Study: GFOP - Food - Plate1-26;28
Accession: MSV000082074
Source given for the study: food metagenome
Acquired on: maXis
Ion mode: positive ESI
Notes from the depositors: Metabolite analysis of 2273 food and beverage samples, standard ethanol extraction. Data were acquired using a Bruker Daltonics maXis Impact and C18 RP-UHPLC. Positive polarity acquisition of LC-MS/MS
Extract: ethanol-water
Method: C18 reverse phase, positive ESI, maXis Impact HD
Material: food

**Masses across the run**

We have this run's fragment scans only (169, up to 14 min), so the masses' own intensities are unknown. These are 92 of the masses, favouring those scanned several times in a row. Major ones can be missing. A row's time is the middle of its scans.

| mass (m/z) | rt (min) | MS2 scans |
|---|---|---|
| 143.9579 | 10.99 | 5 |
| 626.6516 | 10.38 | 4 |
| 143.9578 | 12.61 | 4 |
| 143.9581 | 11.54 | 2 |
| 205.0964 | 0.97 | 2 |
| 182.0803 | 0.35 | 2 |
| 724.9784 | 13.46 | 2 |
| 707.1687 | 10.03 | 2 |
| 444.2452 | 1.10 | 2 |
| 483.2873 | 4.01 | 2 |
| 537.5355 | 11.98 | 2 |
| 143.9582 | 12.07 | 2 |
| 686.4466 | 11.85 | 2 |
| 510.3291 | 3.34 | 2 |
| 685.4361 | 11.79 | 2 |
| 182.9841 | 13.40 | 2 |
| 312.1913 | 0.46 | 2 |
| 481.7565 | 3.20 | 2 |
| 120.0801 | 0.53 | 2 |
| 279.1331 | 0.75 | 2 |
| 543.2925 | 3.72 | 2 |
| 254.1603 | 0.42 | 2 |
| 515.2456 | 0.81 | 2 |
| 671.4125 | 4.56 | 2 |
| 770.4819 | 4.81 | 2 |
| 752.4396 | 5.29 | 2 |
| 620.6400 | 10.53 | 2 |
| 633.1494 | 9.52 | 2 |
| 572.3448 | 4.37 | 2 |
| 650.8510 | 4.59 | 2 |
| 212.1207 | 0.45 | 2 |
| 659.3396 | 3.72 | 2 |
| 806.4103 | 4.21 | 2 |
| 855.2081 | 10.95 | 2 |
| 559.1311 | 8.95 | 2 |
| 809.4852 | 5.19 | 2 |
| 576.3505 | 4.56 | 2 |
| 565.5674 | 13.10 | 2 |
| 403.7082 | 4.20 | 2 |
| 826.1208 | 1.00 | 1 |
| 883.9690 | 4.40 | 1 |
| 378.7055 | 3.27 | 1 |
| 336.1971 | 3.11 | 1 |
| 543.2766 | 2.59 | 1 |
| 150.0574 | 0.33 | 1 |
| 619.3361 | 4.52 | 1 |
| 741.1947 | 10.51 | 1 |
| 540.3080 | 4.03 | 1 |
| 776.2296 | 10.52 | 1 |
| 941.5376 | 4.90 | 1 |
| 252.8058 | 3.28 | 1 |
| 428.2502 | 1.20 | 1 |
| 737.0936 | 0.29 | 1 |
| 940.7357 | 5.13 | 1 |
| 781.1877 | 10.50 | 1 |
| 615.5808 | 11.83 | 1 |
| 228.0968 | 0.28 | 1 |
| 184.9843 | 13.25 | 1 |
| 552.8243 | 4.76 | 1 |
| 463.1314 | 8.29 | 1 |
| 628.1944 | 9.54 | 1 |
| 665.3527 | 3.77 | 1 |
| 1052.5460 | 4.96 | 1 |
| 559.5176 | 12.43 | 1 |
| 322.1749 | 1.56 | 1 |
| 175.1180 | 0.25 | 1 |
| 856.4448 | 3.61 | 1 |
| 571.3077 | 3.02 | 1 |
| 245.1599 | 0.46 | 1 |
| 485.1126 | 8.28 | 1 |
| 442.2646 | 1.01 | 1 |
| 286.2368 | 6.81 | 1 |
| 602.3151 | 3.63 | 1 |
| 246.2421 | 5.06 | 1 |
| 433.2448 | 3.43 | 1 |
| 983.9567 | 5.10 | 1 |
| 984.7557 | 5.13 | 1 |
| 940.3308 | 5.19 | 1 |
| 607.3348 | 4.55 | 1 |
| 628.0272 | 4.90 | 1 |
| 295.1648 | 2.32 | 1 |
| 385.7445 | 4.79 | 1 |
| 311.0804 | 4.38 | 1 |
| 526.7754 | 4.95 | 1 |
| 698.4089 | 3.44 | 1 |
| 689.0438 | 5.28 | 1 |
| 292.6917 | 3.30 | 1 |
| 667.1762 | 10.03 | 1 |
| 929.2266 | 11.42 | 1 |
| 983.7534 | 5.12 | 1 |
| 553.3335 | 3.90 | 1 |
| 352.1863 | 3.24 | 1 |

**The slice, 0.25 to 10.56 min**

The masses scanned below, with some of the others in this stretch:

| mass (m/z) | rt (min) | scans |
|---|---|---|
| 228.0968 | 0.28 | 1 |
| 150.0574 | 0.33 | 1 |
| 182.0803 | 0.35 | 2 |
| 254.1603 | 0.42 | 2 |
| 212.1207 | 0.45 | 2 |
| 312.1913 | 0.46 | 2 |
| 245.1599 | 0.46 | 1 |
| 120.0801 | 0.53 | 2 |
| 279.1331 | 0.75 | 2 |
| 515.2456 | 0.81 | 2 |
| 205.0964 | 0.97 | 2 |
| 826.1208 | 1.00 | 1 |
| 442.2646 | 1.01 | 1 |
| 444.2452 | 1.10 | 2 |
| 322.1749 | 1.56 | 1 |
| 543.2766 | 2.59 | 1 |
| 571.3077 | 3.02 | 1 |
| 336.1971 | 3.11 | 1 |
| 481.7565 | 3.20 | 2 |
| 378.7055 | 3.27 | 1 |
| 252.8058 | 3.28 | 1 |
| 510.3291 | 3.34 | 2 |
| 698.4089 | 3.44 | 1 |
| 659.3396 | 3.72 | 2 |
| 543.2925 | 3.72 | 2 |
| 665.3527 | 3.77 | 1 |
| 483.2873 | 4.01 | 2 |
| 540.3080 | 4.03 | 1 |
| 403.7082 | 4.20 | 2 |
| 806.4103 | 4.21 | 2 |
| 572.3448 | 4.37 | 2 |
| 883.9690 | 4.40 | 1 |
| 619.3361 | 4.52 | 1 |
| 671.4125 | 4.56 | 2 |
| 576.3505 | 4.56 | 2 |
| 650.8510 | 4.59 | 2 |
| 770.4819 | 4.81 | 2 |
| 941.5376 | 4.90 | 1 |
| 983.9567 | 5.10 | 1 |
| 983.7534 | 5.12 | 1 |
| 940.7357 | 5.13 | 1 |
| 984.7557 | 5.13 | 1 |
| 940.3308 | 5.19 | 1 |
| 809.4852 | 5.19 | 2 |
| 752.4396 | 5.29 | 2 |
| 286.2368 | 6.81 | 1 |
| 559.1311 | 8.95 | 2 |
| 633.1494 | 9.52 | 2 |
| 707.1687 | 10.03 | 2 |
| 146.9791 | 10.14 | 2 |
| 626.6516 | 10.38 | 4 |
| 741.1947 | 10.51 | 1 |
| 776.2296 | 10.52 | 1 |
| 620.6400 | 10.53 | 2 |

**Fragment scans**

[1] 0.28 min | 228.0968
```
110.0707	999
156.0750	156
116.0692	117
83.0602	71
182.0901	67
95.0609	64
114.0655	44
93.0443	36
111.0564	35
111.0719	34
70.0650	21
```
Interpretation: C9H14N3O4+; most likely C9H13N3O4 as [M+H]+. No structure assigned. Class: Carboxylic acids and derivatives.
Peak assignments: m/z 83.0602 C4H7N2+ (loss of C5H7NO4) | m/z 95.0609 C5H7N2+ (loss of C4H7NO4) | m/z 110.0707 C5H8N3+ (loss of C4H6O4) | m/z 114.0655 C4H8N3O+ (loss of C5H6O3) | m/z 116.0692 C5H10NO2+ (loss of C4H4N2O2) | m/z 156.0750 C6H10N3O2+ (loss of C3H4O2)

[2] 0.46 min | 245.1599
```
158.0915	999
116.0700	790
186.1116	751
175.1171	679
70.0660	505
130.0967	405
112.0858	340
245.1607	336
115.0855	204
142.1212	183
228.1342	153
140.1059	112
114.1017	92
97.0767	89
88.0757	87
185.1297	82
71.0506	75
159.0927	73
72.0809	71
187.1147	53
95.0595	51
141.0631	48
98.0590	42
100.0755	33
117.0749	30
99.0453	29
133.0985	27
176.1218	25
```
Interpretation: Level 2: C4:0 N-Acyl Arginine | C10H20N4O3 | [M+H]+ | CCCC(=O)NC(CCCN=C(N)N)C(=O)O.
Peak assignments: m/z 88.0757 C4H10NO+ (*NC(=O)CCC) | m/z 95.0595 C5H7N2+ (loss of C5H14N2O3) | m/z 98.0590 C5H8NO+ (loss of C5H13N3O2) | m/z 100.0755 C5H10NO+ (loss of C5H11N3O2) | m/z 112.0858 C5H10N3+ (loss of C5H11NO3) | m/z 114.1017 C5H12N3+ (loss of C5H9NO3) | m/z 115.0855 C5H11N2O+ (loss of C5H10N2O2) | m/z 116.0700 C5H10NO2+ (loss of C5H11N3O) | m/z 130.0967 C5H12N3O+ (loss of C5H9NO2) | m/z 140.1059 C8H14NO+ (loss of C2H7N3O2) | m/z 142.1212 C8H16NO+ (loss of C2H5N3O2) | m/z 158.0915 C6H12N3O2+ (*C(CCCN=C(N)N)C(=O)O) | m/z 175.1171 C6H15N4O2+ (*NC(CCCN=C(N)N)C(=O)O) | m/z 186.1116 C9H16NO3+ (*CCCC(NC(=O)CCC)C(=O)O) | m/z 228.1342 C10H18N3O3+ (loss of NH3) | m/z 245.1607 C10H21N4O3+ (precursor)

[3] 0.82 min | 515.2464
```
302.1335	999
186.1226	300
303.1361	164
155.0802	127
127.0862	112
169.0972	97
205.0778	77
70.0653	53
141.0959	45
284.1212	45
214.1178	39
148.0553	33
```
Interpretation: C21H35N6O9+; most likely C21H34N6O9 as [M+H]+. No structure assigned. Class: Carboxylic acids and derivatives.
Structure candidates for C21H34N6O9 [M+H]+, most likely first: 0.21 CC(C)C(NC(=O)C(N)CC(N)=O)C(=O)N1CCCC1C(=O)NCC(=O)NC(CCC(=O)O)C(=O)O (in silico) | 0.79 something else
Peak assignments: m/z 70.0653 C4H8N+ | m/z 127.0862 C6H11N2O+ | m/z 155.0802 C7H11N2O2+ | m/z 169.0972 C8H13N2O2+ | m/z 186.1226 C8H16N3O2+ | m/z 302.1335 C12H20N3O6+

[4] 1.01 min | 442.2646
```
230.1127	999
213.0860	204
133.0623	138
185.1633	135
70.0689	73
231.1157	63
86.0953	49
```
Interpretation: C20H36N5O6+; most likely C20H35N5O6 as [M+H]+. No structure assigned.
Structure candidates for C20H35N5O6 [M+H]+, most likely first: 0.10 CCC(C)C(N)C(=O)NC(C(=O)N1CCCC1C(=O)NC(CC(N)=O)C(=O)O)C(C)C (in silico) | 0.07 CC(C)CC(N)C(=O)NC(C(=O)N1CCCC1C(=O)NC(CC(N)=O)C(=O)O)C(C)C (in silico) | 0.83 something else
Peak assignments: m/z 86.0953 C5H12N+ | m/z 133.0623 C7H7N3+• | m/z 185.1633 C10H21N2O+ | m/z 213.0860 C9H13N2O4+ | m/z 230.1127 C9H16N3O4+

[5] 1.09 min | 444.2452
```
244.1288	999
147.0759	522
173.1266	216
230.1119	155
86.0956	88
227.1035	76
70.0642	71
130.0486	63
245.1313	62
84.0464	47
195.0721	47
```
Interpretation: C19H34N5O7+; most likely C19H33N5O7 as [M+H]+. No structure assigned.
Structure candidates for C19H33N5O7 [M+H]+, most likely first: 0.13 CCC(C)C(NC(=O)C(N)CO)C(=O)N1CCCC1C(=O)NC(CCC(N)=O)C(=O)O (in silico) | 0.06 CC(C)CC(NC(=O)C(N)CO)C(=O)N1CCCC1C(=O)NC(CCC(N)=O)C(=O)O (in silico) | 0.81 something else
Peak assignments: m/z 70.0642 C4H8N+ | m/z 86.0956 C5H12N+ | m/z 130.0486 C5H8NO3+ | m/z 147.0759 C5H11N2O3+ | m/z 173.1266 C8H17N2O2+ | m/z 195.0721 C4H11N4O5+ | m/z 230.1119 C9H16N3O4+ | m/z 244.1288 C10H18N3O4+

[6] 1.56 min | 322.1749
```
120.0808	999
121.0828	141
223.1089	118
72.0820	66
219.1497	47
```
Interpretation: C16H24N3O4+; most likely C16H23N3O4 as [M+H]+. No structure assigned.
Structure candidates for C16H23N3O4 [M+H]+, most likely first: 0.12 Phe-Val-Gly, CC(C)C(NC(=O)C(N)Cc1ccccc1)C(=O)NCC(=O)O | 0.05 Phe-Gly-Val, CC(C)C(NC(=O)CNC(=O)C(N)Cc1ccccc1)C(=O)O | 0.03 Val-Phe-Gly, CC(C)C(N)C(=O)NC(Cc1ccccc1)C(=O)NCC(=O)O | 0.80 something else
Peak assignments: m/z 120.0808 C8H10N+ | m/z 223.1089 C14H13N3+•

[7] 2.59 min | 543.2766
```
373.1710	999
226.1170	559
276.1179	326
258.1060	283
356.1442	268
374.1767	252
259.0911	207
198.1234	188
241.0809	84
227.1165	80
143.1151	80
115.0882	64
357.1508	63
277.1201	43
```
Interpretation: C23H39N6O9+; most likely C23H38N6O9 as [M+H]+. No structure assigned.
Structure candidates for C23H38N6O9 [M+H]+, most likely first: 0.12 CCC(C)C(NC(=O)CN)C(=O)N1CCCC1C(=O)NC(CCC(N)=O)C(=O)NC(CCC(=O)O)C(=O)O (in silico) | 0.09 CC(C)CC(NC(=O)CN)C(=O)N1CCCC1C(=O)NC(CCC(N)=O)C(=O)NC(CCC(=O)O)C(=O)O (in silico) | 0.79 something else
Peak assignments: m/z 198.1234 C9H16N3O2+ | m/z 226.1170 C10H16N3O3+ | m/z 227.1165 C14H15N2O+ | m/z 258.1060 C10H16N3O5+ | m/z 276.1179 C10H18N3O6+ | m/z 356.1442 C15H22N3O7+ (loss of C8H17N3O2) | m/z 373.1710 C15H25N4O7+ (loss of C8H14N2O2)

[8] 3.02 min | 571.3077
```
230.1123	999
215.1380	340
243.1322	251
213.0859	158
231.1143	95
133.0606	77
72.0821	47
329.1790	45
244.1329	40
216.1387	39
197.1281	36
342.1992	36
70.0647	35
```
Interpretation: C25H43N6O9+; most likely C25H42N6O9 as [M+H]+. No structure assigned. Class: Polypeptides.
Structure candidates for C25H42N6O9 [M+H]+, most likely first: 0.49 CCC(C)C(NC(=O)C(N)CCC(=O)O)C(=O)NC(C(=O)N1CCCC1C(=O)NC(CC(N)=O)C(=O)O)C(C)C | 0.51 something else
Peak assignments: m/z 133.0606 C4H9N2O3+ | m/z 215.1380 C10H19N2O3+ | m/z 230.1123 C9H16N3O4+ | m/z 243.1322 C11H19N2O4+

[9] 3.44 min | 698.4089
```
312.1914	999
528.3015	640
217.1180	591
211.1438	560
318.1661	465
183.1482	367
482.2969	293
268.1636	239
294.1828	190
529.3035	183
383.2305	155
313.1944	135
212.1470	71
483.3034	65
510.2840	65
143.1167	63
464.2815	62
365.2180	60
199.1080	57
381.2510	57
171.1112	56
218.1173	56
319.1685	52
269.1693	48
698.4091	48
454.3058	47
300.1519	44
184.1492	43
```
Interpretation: C32H56N7O10+; most likely C32H55N7O10 as [M+H]+. No structure assigned. Class: Polypeptides.
Peak assignments: m/z 143.1167 C7H15N2O+ | m/z 171.1112 C8H15N2O2+ | m/z 183.1482 C10H19N2O+ | m/z 199.1080 C9H15N2O3+ | m/z 211.1438 C11H19N2O2+ | m/z 218.1173 C13H16NO2+ | m/z 268.1636 C13H22N3O3+ | m/z 294.1828 C20H24NO+ | m/z 381.2510 C24H33N2O2+ | m/z 383.2305 C23H31N2O3+ | m/z 454.3058 C27H40N3O3+ | m/z 482.2969 C23H40N5O6+ | m/z 483.3034 C25H43N2O7+ | m/z 698.4091 C32H56N7O10+ (precursor)

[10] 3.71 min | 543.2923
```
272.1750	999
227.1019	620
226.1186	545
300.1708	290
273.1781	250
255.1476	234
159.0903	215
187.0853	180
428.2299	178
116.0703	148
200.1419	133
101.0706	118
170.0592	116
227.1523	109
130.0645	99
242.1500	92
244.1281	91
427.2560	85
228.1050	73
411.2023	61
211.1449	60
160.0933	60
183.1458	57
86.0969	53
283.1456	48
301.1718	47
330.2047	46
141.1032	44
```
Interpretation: C27H39N6O6+; most likely C27H38N6O6 as [M+H]+. No structure assigned.
Structure candidates for C27H38N6O6 [M+H]+, most likely first: 0.15 CC(C)CC(NC(=O)C(N)Cc1c[nH]c2ccccc12)C(=O)NC(CCC(N)=O)C(=O)N1CCCC1C(=O)O (in silico) | 0.06 CCC(C)C(NC(=O)C(N)Cc1c[nH]c2ccccc12)C(=O)NC(CCC(N)=O)C(=O)N1CCCC1C(=O)O (in silico) | 0.79 something else
Peak assignments: m/z 86.0969 C5H12N+ | m/z 101.0706 C4H9N2O+ | m/z 116.0703 C5H10NO2+ | m/z 130.0645 C9H8N+ | m/z 159.0903 C10H11N2+ | m/z 170.0592 C11H8NO+ | m/z 187.0853 C11H11N2O+ | m/z 200.1419 C14H18N+ | m/z 227.1523 C15H19N2+ | m/z 244.1281 C10H18N3O4+ | m/z 255.1476 C16H19N2O+ | m/z 272.1750 C16H22N3O+ | m/z 283.1456 C22H19+ | m/z 330.2047 C20H28NO3+ | m/z 411.2023 C22H27N4O4+ (loss of C5H12N2O2)

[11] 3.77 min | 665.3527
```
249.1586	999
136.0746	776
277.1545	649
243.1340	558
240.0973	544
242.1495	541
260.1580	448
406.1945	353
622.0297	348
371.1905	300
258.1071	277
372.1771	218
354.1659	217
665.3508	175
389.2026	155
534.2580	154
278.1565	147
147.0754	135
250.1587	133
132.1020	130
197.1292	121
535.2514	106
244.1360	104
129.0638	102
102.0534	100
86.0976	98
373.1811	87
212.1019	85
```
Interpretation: C31H49N6O10+; most likely C31H48N6O10 as [M+H]+. No structure assigned.
Structure candidates for C31H48N6O10 [M+H]+, most likely first: 0.07 CC(C)CC(NC(=O)C(CCC(N)=O)NC(=O)C(CCC(=O)O)NC(=O)C(CC(C)C)NC(=O)C(N)Cc1ccc(O)cc1)C(=O)O (in silico) | 0.04 CCC(C)C(NC(=O)C(CCC(N)=O)NC(=O)C(CCC(=O)O)NC(=O)C(CC(C)C)NC(=O)C(N)Cc1ccc(O)cc1)C(=O)O (in silico) | 0.03 CCC(C)C(NC(=O)C(N)Cc1ccc(O)cc1)C(=O)NC(CCC(=O)O)C(=O)NC(CCC(N)=O)C(=O)NC(CC(C)C)C(=O)O (in silico) | 0.86 something else
Peak assignments: m/z 132.1020 C6H14NO2+ | m/z 136.0746 C8H10NO+ | m/z 147.0754 C5H11N2O3+ | m/z 212.1019 C9H14N3O3+ | m/z 240.0973 C10H14N3O4+ | m/z 242.1495 C11H20N3O3+ | m/z 249.1586 C14H21N2O2+ | m/z 250.1587 C18H20N+ | m/z 258.1071 C10H16N3O5+ | m/z 260.1580 C11H22N3O4+ | m/z 277.1545 C15H21N2O3+ | m/z 406.1945 C20H28N3O6+ | m/z 534.2580 C30H36N3O6+ | m/z 665.3508 C31H49N6O10+ (precursor)

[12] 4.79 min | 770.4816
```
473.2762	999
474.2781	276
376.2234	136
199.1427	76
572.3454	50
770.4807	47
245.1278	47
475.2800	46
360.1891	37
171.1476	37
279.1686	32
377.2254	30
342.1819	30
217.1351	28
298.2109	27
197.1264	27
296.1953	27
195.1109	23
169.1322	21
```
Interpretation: C40H64N7O8+; most likely C40H63N7O8 as [M+H]+. No structure assigned. Class: Polypeptides.
Structure candidates for C40H63N7O8 [M+H]+, most likely first: 0.15 CC(C)CC(NC(=O)C(Cc1ccccc1)NC(=O)C1CCCN1C(=O)C1CCCN1C(=O)C(NC(=O)C(NC(=O)C(N)C(C)C)C(C)C)C(C)C)C(=O)O (in silico) | 0.85 something else
Peak assignments: m/z 199.1427 C10H19N2O2+ | m/z 245.1278 C14H17N2O2+ | m/z 770.4807 C40H64N7O8+ (precursor)

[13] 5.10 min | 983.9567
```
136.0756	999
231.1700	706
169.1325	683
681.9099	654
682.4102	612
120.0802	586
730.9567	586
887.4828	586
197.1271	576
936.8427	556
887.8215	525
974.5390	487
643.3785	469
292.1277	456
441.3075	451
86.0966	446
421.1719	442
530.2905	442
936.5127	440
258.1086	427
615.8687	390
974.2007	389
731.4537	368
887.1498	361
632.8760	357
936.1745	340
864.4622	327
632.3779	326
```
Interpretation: Small ions: 136.0756 C8H10NO+, 120.0802 C8H10N+, 86.0966 C5H12N+.

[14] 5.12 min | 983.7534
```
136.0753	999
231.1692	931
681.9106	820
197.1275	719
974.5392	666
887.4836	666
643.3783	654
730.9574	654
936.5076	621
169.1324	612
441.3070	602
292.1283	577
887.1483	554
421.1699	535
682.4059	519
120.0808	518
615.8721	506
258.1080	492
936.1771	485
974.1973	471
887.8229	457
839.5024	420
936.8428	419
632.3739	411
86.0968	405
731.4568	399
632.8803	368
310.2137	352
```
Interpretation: Small ions: 136.0753 C8H10NO+, 120.0808 C8H10N+, 86.0968 C5H12N+.

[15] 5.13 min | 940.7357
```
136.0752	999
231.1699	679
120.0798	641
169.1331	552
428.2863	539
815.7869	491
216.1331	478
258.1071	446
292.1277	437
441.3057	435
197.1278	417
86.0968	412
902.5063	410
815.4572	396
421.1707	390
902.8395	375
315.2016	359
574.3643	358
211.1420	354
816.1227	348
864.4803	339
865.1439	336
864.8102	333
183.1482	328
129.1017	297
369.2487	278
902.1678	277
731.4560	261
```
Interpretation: Small ions: 169.1331 C9H17N2O+, 120.0798 C8H10N+, 86.0968 C5H12N+.

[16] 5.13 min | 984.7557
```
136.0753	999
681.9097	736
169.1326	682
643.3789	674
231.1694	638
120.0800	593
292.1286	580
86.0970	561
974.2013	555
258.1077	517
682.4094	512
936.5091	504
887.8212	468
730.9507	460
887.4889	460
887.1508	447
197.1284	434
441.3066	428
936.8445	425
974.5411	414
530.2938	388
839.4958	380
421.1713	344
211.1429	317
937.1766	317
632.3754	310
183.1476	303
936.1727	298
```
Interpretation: Small ions: 136.0753 C8H10NO+, 120.0800 C8H10N+, 86.0970 C5H12N+.

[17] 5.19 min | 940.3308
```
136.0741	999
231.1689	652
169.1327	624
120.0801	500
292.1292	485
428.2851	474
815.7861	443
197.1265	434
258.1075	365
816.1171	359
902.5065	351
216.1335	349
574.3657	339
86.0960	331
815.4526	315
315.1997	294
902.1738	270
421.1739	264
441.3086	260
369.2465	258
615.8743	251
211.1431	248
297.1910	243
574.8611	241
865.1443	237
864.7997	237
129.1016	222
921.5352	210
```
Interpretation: Small ions: 120.0801 C8H10N+, 86.0960 C5H12N+.

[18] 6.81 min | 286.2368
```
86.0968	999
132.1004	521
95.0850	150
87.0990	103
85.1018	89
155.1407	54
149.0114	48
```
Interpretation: [M+H]+ of C16H31NO3; a weak lead is 2-(decanoylamino)hexanoic acid, CCCCCCCCCC(=O)NC(CCCC)C(=O)O or something close to it.
Peak assignments: m/z 85.1018 C6H13+ | m/z 86.0968 C5H12N+ | m/z 95.0850 C7H11+ (loss of C9H21NO3) | m/z 132.1004 C6H14NO2+ (loss of C10H18O)

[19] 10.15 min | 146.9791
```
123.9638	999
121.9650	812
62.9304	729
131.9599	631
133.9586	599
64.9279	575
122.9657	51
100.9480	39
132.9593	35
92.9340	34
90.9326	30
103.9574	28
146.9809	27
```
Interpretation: Likely inorganic or metal-containing ion.

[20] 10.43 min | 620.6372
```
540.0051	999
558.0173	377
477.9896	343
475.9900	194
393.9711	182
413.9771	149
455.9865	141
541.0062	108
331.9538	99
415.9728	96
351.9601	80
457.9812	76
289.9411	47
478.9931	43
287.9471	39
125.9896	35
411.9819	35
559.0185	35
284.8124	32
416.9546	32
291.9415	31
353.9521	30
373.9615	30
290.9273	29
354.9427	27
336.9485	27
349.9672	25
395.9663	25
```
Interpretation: Likely inorganic or metal-containing ion.

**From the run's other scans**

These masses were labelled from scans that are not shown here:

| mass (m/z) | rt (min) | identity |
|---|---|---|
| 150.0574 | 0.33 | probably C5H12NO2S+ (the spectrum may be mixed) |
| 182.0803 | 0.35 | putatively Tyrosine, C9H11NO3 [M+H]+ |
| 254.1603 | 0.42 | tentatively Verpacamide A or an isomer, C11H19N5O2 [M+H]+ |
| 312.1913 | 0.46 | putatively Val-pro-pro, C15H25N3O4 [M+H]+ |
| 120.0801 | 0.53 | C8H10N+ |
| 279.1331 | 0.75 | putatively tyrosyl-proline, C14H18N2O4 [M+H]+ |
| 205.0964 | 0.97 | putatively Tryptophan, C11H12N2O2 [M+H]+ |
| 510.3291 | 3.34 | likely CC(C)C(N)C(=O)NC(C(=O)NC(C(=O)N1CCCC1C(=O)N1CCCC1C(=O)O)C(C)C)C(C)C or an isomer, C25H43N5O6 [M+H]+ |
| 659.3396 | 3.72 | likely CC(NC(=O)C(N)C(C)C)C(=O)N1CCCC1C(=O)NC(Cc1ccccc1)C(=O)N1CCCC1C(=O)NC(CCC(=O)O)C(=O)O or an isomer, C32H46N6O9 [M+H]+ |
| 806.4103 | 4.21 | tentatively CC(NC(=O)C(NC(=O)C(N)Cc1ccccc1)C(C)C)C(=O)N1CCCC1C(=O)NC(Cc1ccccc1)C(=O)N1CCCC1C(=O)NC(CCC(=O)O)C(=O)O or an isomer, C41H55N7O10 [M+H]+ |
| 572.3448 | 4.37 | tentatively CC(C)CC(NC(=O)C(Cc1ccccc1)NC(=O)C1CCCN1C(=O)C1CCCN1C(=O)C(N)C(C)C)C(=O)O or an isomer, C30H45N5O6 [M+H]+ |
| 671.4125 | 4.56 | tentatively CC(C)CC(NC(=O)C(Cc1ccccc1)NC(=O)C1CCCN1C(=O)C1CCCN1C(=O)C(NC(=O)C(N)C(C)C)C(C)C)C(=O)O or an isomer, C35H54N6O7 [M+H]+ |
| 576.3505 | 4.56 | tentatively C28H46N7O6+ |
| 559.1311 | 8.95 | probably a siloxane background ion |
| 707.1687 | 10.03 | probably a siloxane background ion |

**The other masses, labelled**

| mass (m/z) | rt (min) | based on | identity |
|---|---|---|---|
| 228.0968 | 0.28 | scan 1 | probably C9H13N3O4 [M+H]+ |
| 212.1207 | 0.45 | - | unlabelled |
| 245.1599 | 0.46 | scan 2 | putatively C4:0 N-Acyl Arginine, C10H20N4O3 [M+H]+ |
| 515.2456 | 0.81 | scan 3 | probably C21H34N6O9 [M+H]+ |
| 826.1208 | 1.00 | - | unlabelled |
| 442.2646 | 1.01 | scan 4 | probably C20H35N5O6 [M+H]+ |
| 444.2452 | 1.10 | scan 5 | probably C19H33N5O7 [M+H]+ |
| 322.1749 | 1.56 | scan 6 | probably C16H23N3O4 [M+H]+ |
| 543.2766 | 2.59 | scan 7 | probably C23H38N6O9 [M+H]+ |
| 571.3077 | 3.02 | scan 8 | probably C25H42N6O9 [M+H]+ |
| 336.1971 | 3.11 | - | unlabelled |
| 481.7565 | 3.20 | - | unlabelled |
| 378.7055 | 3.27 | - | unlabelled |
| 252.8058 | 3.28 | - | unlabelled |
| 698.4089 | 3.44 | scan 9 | probably C32H55N7O10 [M+H]+ |
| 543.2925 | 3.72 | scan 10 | probably C27H38N6O6 [M+H]+ |
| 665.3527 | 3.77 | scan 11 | probably C31H48N6O10 [M+H]+ |
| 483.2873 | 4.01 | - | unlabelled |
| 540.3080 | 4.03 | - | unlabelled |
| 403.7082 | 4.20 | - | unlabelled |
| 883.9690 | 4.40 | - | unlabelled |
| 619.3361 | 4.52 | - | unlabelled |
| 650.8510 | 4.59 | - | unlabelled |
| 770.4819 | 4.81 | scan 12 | probably C40H63N7O8 [M+H]+ |
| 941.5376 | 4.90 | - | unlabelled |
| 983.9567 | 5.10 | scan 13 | unlabelled |
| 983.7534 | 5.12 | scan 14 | unlabelled |
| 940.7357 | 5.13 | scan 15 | unlabelled |
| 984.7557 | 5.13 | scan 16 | unlabelled |
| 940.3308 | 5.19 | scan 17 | unlabelled |
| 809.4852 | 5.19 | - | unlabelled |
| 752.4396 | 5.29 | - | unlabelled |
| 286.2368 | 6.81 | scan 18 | tentatively 2-(decanoylamino)hexanoic acid or an isomer, C16H31NO3 [M+H]+ |
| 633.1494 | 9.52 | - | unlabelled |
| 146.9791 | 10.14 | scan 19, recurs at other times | probably an inorganic or metal-containing ion (perhaps background, or a peak's tail) |
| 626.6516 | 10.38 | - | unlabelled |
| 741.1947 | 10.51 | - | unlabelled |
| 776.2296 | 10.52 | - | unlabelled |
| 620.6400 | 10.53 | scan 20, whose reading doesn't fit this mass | unlabelled |